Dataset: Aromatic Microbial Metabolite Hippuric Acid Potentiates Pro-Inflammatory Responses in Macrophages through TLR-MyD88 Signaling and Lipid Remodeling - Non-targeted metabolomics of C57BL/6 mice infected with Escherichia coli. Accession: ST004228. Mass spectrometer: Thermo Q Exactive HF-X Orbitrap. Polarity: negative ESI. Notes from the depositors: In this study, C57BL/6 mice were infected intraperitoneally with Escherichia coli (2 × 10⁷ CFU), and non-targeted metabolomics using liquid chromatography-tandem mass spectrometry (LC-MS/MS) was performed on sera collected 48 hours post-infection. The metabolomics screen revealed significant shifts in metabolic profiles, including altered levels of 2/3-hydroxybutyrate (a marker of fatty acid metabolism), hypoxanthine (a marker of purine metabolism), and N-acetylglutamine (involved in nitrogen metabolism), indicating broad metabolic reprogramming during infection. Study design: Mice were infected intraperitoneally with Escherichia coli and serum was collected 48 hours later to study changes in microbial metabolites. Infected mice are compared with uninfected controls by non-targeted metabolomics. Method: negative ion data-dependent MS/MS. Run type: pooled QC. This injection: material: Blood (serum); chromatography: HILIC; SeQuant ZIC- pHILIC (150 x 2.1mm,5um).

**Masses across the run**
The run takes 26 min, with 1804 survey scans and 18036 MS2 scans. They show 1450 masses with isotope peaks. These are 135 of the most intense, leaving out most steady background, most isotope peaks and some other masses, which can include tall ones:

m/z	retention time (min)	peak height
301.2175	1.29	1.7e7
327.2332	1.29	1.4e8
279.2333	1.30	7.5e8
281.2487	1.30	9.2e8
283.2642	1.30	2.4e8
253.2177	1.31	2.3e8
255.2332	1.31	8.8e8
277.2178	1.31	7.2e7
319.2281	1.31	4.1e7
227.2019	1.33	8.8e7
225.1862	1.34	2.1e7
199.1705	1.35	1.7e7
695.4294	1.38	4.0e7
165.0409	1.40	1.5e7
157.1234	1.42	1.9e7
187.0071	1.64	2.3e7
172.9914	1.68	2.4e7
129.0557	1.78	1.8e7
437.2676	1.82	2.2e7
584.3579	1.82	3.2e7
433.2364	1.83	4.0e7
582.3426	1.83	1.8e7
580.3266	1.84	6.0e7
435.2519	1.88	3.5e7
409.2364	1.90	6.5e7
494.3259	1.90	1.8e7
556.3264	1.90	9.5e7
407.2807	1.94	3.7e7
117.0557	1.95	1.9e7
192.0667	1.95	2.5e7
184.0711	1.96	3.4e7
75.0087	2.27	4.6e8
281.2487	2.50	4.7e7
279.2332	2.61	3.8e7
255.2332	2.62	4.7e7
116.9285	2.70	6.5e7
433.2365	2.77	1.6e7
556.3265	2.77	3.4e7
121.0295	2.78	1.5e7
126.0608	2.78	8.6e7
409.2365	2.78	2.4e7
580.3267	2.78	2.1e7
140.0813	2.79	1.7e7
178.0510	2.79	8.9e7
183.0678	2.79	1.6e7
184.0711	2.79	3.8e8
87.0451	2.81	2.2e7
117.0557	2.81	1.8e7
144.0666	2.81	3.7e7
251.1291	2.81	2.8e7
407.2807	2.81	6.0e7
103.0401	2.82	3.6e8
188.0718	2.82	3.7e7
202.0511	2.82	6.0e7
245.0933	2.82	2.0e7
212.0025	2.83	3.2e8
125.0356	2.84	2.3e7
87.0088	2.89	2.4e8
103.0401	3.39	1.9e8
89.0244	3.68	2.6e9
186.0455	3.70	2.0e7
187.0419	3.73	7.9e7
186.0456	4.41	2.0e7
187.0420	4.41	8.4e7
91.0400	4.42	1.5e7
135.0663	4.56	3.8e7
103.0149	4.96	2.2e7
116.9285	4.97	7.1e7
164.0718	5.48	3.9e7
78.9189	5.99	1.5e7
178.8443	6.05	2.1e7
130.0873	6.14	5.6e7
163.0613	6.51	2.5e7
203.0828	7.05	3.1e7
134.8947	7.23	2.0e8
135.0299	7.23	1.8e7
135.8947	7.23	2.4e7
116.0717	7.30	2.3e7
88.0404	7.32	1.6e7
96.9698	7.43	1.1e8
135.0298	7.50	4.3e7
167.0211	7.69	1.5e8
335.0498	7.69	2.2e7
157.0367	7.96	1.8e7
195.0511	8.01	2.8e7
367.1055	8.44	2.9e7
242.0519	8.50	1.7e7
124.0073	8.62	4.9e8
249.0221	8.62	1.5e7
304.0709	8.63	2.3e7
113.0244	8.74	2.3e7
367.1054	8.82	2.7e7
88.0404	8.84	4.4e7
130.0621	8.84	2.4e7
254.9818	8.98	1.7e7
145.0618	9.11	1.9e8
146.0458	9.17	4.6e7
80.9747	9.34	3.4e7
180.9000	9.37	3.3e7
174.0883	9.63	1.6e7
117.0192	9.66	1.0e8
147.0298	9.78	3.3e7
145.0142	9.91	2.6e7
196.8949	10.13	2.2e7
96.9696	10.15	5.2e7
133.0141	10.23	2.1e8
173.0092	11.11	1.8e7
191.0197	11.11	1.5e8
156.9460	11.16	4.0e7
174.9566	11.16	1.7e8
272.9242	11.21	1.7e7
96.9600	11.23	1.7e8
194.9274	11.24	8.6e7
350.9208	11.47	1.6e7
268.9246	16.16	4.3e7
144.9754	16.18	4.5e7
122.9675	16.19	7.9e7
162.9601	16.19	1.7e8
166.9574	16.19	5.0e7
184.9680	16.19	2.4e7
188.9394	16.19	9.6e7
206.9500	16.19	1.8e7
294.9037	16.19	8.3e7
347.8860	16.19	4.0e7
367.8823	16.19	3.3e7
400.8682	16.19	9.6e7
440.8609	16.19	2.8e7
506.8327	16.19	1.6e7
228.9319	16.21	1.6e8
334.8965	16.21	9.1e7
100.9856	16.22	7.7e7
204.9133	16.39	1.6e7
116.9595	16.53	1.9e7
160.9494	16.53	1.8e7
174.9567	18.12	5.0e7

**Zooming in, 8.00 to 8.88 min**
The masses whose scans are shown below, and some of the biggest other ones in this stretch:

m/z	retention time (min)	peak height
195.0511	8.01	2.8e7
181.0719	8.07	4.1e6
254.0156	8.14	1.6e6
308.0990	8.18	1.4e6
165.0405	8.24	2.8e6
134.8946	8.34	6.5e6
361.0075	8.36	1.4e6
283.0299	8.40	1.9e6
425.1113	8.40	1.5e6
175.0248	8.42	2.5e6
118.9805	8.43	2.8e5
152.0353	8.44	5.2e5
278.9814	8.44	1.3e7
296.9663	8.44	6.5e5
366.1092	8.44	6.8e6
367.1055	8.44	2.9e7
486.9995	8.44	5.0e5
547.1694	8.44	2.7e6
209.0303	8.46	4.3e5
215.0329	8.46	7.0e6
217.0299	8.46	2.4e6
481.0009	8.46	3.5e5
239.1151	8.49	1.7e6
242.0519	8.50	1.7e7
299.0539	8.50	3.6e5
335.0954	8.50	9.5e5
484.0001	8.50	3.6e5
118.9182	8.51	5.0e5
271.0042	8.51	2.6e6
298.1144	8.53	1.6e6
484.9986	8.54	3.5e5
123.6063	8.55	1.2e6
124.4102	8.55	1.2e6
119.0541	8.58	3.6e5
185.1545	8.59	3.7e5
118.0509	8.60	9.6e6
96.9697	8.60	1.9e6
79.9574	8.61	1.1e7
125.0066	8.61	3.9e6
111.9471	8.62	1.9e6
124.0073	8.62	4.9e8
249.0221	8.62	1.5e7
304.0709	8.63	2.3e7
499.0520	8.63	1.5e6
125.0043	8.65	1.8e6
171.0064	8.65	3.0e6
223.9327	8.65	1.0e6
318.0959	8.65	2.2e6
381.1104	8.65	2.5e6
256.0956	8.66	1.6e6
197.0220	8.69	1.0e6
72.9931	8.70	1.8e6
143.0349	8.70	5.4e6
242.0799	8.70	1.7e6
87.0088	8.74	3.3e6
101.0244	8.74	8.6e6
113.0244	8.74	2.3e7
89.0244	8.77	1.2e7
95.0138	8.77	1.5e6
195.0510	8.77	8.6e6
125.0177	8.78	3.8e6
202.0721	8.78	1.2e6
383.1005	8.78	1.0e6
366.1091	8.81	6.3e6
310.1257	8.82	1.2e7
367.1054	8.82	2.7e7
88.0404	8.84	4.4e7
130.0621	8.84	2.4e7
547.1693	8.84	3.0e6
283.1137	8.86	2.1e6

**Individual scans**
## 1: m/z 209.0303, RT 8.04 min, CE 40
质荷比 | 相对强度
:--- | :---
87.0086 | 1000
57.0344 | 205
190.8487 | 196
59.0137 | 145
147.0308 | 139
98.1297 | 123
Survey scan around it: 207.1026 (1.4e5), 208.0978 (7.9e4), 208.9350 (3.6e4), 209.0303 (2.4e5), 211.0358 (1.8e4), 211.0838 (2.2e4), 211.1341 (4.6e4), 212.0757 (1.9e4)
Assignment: Likely formula C6H10O8 ([M-H]-, ion C6H9O8-). Confidence 0.74.
Peaks:
  m/z 57.0344 C3H5O- loss of C3H4O7
  m/z 59.0137 C2H3O2- loss of C4H6O6
  m/z 87.0086 C3H3O3- loss of C3H6O5
  m/z 147.0308 C5H7O5- loss of CH2O3
Structure candidates for C6H10O8 [M-H]-, most likely first:
  Mucic acid, O=C(O)C(O)C(O)C(O)C(O)C(=O)O (0.16)
  2-hydroxy-2-(1,2,3-trihydroxypropyl)propanedioic acid, O=C(O)C(O)(C(=O)O)C(O)C(O)CO (0.06)
  2,3-dihydroxy-2,3-bis(hydroxymethyl)butanedioic acid, O=C(O)C(O)(CO)C(O)(CO)C(=O)O (0.04)
  other (0.74)

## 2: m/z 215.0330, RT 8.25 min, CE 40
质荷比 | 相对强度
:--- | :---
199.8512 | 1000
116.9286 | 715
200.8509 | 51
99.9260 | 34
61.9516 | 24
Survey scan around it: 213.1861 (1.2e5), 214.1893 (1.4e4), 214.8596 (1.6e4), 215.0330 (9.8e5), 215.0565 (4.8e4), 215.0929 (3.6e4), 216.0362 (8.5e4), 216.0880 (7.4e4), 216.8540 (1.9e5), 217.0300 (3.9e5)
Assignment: Reads as inorganic or metal-containing ion. Confidence 0.65.

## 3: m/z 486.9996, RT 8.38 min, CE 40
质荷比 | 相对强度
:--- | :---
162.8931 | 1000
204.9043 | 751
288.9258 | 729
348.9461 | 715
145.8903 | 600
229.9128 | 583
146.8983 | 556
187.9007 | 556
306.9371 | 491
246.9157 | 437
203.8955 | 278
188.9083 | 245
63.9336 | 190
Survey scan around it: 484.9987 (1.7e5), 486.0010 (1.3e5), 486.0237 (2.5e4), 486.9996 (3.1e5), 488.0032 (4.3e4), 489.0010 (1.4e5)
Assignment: Reads as inorganic or metal-containing ion. Confidence 0.80.

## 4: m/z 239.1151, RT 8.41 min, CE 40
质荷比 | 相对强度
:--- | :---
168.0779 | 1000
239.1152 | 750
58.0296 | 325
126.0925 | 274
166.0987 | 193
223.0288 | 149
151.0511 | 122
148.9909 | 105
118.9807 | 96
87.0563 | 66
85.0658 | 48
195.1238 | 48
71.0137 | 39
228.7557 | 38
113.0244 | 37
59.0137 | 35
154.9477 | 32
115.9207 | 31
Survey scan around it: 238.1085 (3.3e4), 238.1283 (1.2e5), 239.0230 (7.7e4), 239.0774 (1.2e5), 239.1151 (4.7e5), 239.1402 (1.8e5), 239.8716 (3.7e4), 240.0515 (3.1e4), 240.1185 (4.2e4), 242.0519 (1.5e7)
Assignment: Tentative: Anserine (C10H16N4O3, [M-H]-), C(O)(CCN)=NC(Cc1cncn1C)C(=O)O, or a close isomer.
Peaks:
  m/z 58.0296 C2H4NO- loss of C8H11N3O2
  m/z 87.0563 C3H7N2O- loss of C7H8N2O2
  m/z 151.0511 C7H7N2O2- loss of C3H8N2O
  m/z 166.0987 C8H12N3O- loss of C2H3NO2
  m/z 168.0779 C7H10N3O2- loss of C3H5NO
  m/z 239.1152 C10H15N4O3- (precursor)

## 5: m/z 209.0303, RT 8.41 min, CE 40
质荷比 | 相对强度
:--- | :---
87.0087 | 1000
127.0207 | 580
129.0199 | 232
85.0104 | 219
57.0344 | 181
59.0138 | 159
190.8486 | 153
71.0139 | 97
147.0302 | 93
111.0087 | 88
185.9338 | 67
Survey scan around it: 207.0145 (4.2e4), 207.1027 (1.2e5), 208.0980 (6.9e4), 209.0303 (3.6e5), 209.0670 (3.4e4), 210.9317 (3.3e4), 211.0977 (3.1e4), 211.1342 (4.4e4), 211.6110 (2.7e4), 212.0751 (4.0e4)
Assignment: Likely formula C6H10O8 ([M-H]-, ion C6H9O8-). Confidence 0.98.
Peaks:
  m/z 57.0344 C3H5O- loss of C3H4O7
  m/z 59.0138 C2H3O2- loss of C4H6O6
  m/z 71.0139 C3H3O2- loss of C3H6O6
  m/z 87.0087 C3H3O3- loss of C3H6O5
  m/z 111.0087 C5H3O3-
  m/z 129.0199 C5H5O4- loss of CH4O4
  m/z 147.0302 C5H7O5- loss of CH2O3
Structure candidates for C6H10O8 [M-H]-, most likely first:
  Mucic acid, O=C(O)C(O)C(O)C(O)C(O)C(=O)O (0.20)
  2-hydroxy-2-(1,2,3-trihydroxypropyl)propanedioic acid, O=C(O)C(O)(C(=O)O)C(O)C(O)CO (0.03)
  2,3-dihydroxy-2,3-bis(hydroxymethyl)butanedioic acid, O=C(O)C(O)(CO)C(O)(CO)C(=O)O (0.03)
  other (0.74)

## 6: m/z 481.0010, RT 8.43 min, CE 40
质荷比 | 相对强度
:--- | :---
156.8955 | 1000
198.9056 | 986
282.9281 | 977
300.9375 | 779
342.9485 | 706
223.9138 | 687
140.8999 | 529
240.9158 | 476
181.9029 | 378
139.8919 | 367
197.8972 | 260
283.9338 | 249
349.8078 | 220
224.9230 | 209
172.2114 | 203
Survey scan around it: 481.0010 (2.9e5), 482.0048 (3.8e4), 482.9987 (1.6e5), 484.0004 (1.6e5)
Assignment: Reads as inorganic or metal-containing ion. Confidence 0.65.

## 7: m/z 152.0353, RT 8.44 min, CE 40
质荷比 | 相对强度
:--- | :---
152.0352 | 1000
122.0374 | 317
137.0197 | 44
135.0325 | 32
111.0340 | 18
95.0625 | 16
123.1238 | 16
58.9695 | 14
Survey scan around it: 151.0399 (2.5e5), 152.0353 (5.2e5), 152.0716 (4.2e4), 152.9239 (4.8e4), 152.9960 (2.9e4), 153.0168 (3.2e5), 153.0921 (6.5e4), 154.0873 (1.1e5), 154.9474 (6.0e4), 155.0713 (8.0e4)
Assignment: Likely formula C7H7NO3 ([M-H]-, ion C7H6NO3-).

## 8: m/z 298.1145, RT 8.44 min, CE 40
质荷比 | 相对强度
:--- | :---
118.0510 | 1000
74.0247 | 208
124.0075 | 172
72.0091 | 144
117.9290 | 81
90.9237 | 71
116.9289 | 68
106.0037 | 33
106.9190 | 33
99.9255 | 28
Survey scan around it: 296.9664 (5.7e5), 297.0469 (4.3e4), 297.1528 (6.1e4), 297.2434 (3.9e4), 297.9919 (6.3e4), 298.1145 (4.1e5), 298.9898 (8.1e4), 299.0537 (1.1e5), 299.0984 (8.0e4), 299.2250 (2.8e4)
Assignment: Likely formula C9H19NO7 ([M+HCOO]-, ion C10H20NO9-). Confidence 0.73.
Peaks:
  m/z 72.0091 C2H2NO2-
  m/z 74.0247 C2H4NO2-
  m/z 118.0510 C4H8NO3- loss of C6H12O6
Structure candidates for C9H19NO7 [M+HCOO]-, most likely first:
  CC(O)C(N)C(=O)OCC(O)C(O)C(O)CO (in silico) (0.16)
  other (0.84)

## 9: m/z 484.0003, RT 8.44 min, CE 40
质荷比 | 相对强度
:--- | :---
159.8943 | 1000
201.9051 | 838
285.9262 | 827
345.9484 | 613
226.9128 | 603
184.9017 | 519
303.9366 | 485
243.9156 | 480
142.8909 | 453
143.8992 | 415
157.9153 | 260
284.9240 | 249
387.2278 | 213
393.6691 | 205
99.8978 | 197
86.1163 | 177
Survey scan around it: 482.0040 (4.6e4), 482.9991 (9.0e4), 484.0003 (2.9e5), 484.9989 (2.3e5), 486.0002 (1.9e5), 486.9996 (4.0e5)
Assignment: Reads as inorganic or metal-containing ion. Confidence 0.65.

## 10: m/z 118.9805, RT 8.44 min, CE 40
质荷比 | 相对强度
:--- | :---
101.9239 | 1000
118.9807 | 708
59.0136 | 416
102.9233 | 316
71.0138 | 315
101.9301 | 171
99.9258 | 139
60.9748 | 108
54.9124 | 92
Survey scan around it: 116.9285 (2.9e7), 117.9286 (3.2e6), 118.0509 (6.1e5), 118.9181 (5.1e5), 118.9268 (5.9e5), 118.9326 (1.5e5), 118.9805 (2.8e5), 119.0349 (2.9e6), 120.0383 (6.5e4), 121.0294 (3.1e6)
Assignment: Reads as inorganic or metal-containing ion. Confidence 0.65. The spectrum may be mixed.

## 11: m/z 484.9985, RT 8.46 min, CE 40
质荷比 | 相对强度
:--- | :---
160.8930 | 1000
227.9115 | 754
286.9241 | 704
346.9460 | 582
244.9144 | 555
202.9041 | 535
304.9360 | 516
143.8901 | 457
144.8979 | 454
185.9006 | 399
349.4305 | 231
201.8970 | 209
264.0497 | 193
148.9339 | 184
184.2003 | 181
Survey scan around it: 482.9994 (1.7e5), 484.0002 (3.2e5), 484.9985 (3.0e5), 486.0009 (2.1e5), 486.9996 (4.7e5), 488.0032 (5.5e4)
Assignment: Reads as inorganic or metal-containing ion. Confidence 0.65.

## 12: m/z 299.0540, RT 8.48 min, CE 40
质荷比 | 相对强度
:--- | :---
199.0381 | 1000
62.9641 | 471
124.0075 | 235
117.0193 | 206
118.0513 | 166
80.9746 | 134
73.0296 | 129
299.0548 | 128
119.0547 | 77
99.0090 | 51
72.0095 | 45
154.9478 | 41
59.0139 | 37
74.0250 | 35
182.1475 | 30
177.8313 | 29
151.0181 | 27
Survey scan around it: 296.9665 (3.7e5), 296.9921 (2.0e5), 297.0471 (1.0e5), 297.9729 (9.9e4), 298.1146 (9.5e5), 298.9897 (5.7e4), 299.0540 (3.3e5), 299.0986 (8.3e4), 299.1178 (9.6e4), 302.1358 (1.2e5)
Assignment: Ranked ion formulas (unconfirmed): C9H16O9P- 0.87. Assuming C9H16O9P-: assigned ions: 199.0381 C5H12O6P-, 117.0193 C4H5O4-, 99.0090 C4H3O3-, 80.9746 H2O3P-, 73.0296 C3H5O2-. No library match.

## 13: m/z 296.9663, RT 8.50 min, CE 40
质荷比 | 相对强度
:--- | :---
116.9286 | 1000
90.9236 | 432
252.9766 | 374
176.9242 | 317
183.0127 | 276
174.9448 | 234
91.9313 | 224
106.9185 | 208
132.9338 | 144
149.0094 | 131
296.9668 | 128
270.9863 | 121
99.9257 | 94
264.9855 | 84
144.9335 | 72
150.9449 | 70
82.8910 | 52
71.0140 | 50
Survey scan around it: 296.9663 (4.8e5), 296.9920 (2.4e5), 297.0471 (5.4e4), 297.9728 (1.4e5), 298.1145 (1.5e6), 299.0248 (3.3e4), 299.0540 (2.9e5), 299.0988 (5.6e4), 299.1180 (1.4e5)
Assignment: Reads as inorganic or metal-containing ion. Confidence 0.80.

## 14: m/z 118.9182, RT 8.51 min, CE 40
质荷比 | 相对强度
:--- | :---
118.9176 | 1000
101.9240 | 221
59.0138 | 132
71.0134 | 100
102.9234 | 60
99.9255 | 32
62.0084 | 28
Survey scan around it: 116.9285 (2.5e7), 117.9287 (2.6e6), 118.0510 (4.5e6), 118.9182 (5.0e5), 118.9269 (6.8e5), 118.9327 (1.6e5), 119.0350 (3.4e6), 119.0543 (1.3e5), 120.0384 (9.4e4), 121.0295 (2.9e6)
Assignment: Reads as inorganic or metal-containing ion. This scan alone may not settle the call. Confidence 0.78. The spectrum may be mixed.

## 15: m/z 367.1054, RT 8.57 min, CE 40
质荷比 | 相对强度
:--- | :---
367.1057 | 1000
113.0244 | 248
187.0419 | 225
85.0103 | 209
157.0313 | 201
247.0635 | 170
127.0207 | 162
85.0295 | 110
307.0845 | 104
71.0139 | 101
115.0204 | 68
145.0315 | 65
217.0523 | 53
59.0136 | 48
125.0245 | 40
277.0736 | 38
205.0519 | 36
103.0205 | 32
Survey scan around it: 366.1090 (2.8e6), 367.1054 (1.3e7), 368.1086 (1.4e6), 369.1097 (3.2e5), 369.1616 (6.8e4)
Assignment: Losses from the precursor: C2H4O2 to 307.0845, C6H10O5 to 205.0519, C6H12O6 to 187.0419. No confident formula. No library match.

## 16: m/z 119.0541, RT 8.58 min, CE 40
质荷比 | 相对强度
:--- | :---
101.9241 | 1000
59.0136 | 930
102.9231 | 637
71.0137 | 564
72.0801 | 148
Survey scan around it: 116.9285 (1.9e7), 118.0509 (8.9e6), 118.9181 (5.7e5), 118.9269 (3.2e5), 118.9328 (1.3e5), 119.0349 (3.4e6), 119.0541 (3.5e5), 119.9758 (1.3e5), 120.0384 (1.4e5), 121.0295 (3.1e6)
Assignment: No confident formula. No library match. The spectrum may be mixed.

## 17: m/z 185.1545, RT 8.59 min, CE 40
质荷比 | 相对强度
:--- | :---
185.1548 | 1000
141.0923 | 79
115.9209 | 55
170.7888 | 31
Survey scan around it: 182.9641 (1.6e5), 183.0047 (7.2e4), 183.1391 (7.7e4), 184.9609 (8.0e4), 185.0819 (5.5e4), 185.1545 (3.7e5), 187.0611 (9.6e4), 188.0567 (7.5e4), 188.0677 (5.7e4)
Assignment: Best ion formula, uncertain: C11H21O2-.

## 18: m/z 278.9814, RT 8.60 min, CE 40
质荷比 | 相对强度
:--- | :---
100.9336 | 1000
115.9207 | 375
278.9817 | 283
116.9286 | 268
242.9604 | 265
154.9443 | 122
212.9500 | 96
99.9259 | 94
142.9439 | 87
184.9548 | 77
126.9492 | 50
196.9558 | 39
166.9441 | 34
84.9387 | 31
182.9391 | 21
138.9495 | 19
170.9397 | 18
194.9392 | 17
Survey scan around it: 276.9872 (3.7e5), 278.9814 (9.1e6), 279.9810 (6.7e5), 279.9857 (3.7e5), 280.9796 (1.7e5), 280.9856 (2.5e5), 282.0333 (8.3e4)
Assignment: Reads as inorganic or metal-containing ion. Confidence 0.80.

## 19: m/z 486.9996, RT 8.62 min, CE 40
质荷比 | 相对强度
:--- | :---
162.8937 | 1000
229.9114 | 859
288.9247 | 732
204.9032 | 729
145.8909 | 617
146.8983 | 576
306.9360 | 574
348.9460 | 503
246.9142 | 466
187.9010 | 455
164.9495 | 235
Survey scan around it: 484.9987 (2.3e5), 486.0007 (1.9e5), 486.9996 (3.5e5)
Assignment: Reads as inorganic or metal-containing ion. Confidence 0.80.

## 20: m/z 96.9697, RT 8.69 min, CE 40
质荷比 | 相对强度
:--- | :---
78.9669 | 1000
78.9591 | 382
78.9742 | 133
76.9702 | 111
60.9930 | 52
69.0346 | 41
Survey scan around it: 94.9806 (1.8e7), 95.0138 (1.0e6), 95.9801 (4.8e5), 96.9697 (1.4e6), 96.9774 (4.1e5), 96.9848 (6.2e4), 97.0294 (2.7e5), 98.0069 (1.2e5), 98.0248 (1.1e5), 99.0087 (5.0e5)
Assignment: Reads as inorganic or metal-containing ion. Confidence 0.80.

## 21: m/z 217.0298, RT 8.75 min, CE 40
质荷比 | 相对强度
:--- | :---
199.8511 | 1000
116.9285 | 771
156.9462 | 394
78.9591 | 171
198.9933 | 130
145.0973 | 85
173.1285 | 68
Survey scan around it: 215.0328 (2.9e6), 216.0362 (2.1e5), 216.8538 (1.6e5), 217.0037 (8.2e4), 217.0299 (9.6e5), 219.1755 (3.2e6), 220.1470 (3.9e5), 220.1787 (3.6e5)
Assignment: Reads as inorganic or metal-containing ion. Confidence 0.80.

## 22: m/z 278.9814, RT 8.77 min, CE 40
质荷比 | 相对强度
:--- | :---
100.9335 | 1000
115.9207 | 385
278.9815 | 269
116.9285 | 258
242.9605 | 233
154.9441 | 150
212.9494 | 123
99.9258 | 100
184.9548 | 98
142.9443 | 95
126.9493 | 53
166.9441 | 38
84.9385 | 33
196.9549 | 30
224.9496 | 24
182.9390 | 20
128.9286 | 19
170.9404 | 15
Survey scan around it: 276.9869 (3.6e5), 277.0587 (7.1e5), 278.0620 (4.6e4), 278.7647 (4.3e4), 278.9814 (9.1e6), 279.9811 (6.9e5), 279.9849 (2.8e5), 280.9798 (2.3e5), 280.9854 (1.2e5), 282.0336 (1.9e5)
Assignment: Reads as inorganic or metal-containing ion. Confidence 0.80.

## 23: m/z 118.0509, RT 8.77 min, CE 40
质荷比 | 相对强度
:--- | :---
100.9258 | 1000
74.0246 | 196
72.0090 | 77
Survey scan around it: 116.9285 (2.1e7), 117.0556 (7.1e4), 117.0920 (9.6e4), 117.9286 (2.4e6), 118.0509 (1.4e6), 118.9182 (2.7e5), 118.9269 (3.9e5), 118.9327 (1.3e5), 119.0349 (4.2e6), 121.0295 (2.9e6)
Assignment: Composition C4H8NO3-; not identified further. The spectrum may be mixed.

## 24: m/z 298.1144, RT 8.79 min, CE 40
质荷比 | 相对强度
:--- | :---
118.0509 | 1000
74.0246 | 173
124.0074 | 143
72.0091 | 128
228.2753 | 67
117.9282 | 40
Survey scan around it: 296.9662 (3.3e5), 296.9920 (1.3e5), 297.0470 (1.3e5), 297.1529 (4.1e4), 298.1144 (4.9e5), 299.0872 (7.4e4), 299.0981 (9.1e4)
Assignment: Likely formula C9H19NO7 ([M+HCOO]-, ion C10H20NO9-). Confidence 0.74.
Peaks:
  m/z 72.0091 C2H2NO2-
  m/z 74.0246 C2H4NO2-
  m/z 118.0509 C4H8NO3- loss of C6H12O6
Structure candidates for C9H19NO7 [M+HCOO]-, most likely first:
  CC(O)C(N)C(=O)OCC(O)C(O)C(O)CO (in silico) (0.16)
  other (0.84)

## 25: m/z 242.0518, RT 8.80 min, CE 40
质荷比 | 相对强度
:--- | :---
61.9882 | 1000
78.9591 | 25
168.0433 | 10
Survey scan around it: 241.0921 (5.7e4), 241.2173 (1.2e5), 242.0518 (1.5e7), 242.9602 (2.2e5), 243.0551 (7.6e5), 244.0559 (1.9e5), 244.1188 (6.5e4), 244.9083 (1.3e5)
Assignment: Best ion formula, uncertain: C6H12NO9-. Confidence 0.57.

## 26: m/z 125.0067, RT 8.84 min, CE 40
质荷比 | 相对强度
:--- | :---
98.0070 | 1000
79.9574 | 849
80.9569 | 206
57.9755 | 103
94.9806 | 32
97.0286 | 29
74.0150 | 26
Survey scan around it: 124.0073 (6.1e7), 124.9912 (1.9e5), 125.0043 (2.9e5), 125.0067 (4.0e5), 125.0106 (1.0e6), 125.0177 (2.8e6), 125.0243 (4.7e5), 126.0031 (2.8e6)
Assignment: Reads as inorganic or metal-containing ion. Confidence 0.80. The spectrum may be mixed.

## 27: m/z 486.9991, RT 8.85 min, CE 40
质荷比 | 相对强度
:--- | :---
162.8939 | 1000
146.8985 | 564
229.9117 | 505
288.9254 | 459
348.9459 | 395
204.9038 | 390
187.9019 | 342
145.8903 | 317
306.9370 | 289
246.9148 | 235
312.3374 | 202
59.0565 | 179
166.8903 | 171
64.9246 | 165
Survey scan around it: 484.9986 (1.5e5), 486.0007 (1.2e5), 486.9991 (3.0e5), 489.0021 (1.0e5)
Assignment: Reads as inorganic or metal-containing ion. Confidence 0.80.

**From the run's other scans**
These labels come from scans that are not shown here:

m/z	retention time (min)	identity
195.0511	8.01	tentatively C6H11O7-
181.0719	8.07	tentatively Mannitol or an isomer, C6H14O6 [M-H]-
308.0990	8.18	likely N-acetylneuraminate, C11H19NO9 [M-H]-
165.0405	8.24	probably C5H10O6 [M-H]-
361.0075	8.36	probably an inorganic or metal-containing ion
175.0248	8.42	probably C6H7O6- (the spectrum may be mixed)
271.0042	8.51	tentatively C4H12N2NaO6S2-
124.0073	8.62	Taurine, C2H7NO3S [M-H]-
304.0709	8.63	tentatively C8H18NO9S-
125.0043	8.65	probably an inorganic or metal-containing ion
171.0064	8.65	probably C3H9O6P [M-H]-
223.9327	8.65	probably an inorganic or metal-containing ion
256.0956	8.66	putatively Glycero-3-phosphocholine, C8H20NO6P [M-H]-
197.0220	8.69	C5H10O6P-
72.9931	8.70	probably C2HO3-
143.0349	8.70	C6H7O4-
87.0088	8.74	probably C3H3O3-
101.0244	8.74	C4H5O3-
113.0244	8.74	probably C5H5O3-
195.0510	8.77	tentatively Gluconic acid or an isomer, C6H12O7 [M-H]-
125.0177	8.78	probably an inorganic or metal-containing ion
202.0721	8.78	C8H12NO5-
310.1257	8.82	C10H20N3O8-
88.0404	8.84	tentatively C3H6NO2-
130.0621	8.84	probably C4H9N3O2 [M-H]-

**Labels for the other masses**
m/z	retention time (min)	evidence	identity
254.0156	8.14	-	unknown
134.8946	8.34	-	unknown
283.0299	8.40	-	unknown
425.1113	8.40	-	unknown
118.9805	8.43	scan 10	probably an inorganic or metal-containing ion
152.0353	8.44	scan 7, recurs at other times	probably C7H7NO3 [M-H]- (perhaps background, or a peak's tail)
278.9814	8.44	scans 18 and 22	probably an inorganic or metal-containing ion
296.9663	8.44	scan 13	probably an inorganic or metal-containing ion
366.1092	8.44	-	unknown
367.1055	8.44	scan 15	unknown
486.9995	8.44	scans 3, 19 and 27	probably an inorganic or metal-containing ion
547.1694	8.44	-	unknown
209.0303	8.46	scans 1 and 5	probably C6H10O8 [M-H]-
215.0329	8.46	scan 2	probably an inorganic or metal-containing ion
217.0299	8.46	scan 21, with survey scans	probably an isotope peak of 215.0329
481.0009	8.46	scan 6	probably an inorganic or metal-containing ion
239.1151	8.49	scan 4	tentatively Anserine or an isomer, C10H16N4O3 [M-H]-
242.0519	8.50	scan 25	tentatively C6H12NO9-
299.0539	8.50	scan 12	unknown
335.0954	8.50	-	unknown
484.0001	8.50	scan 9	probably an inorganic or metal-containing ion
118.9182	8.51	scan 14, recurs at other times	probably an inorganic or metal-containing ion (perhaps background, or a peak's tail)
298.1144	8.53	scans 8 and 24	probably C9H19NO7 [M+HCOO]-
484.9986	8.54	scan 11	probably an inorganic or metal-containing ion
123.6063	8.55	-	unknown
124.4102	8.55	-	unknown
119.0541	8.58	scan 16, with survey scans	probably an isotope peak of 118.0509
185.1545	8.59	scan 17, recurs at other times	tentatively C11H21O2- (perhaps background, or a peak's tail)
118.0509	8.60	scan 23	probably C4H8NO3- (the spectrum may be mixed)
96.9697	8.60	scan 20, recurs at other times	probably an inorganic or metal-containing ion (perhaps background, or a peak's tail)
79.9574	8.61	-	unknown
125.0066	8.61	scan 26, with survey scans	probably an isotope peak of 124.0073
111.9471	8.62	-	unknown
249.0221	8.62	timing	probably [2M-H]- of the molecule that gives 124.0073 (Taurine)
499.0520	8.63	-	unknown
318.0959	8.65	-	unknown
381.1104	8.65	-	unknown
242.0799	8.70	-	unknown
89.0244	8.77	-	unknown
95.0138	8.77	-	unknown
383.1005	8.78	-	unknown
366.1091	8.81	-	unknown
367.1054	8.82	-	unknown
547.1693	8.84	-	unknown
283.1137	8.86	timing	probably [2M+Na-2H]- of the molecule that gives 130.0621 (C4H9N3O2)

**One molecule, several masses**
- At 8.62 min, 2 masses probably come from one molecule, Taurine (C2H7NO3S): 124.0073 [M-H]- and 249.0221 [2M-H]-.
- At 8.84 min, 2 masses probably come from one molecule, C4H9N3O2: 130.0621 [M-H]- and 283.1137 [2M+Na-2H]-.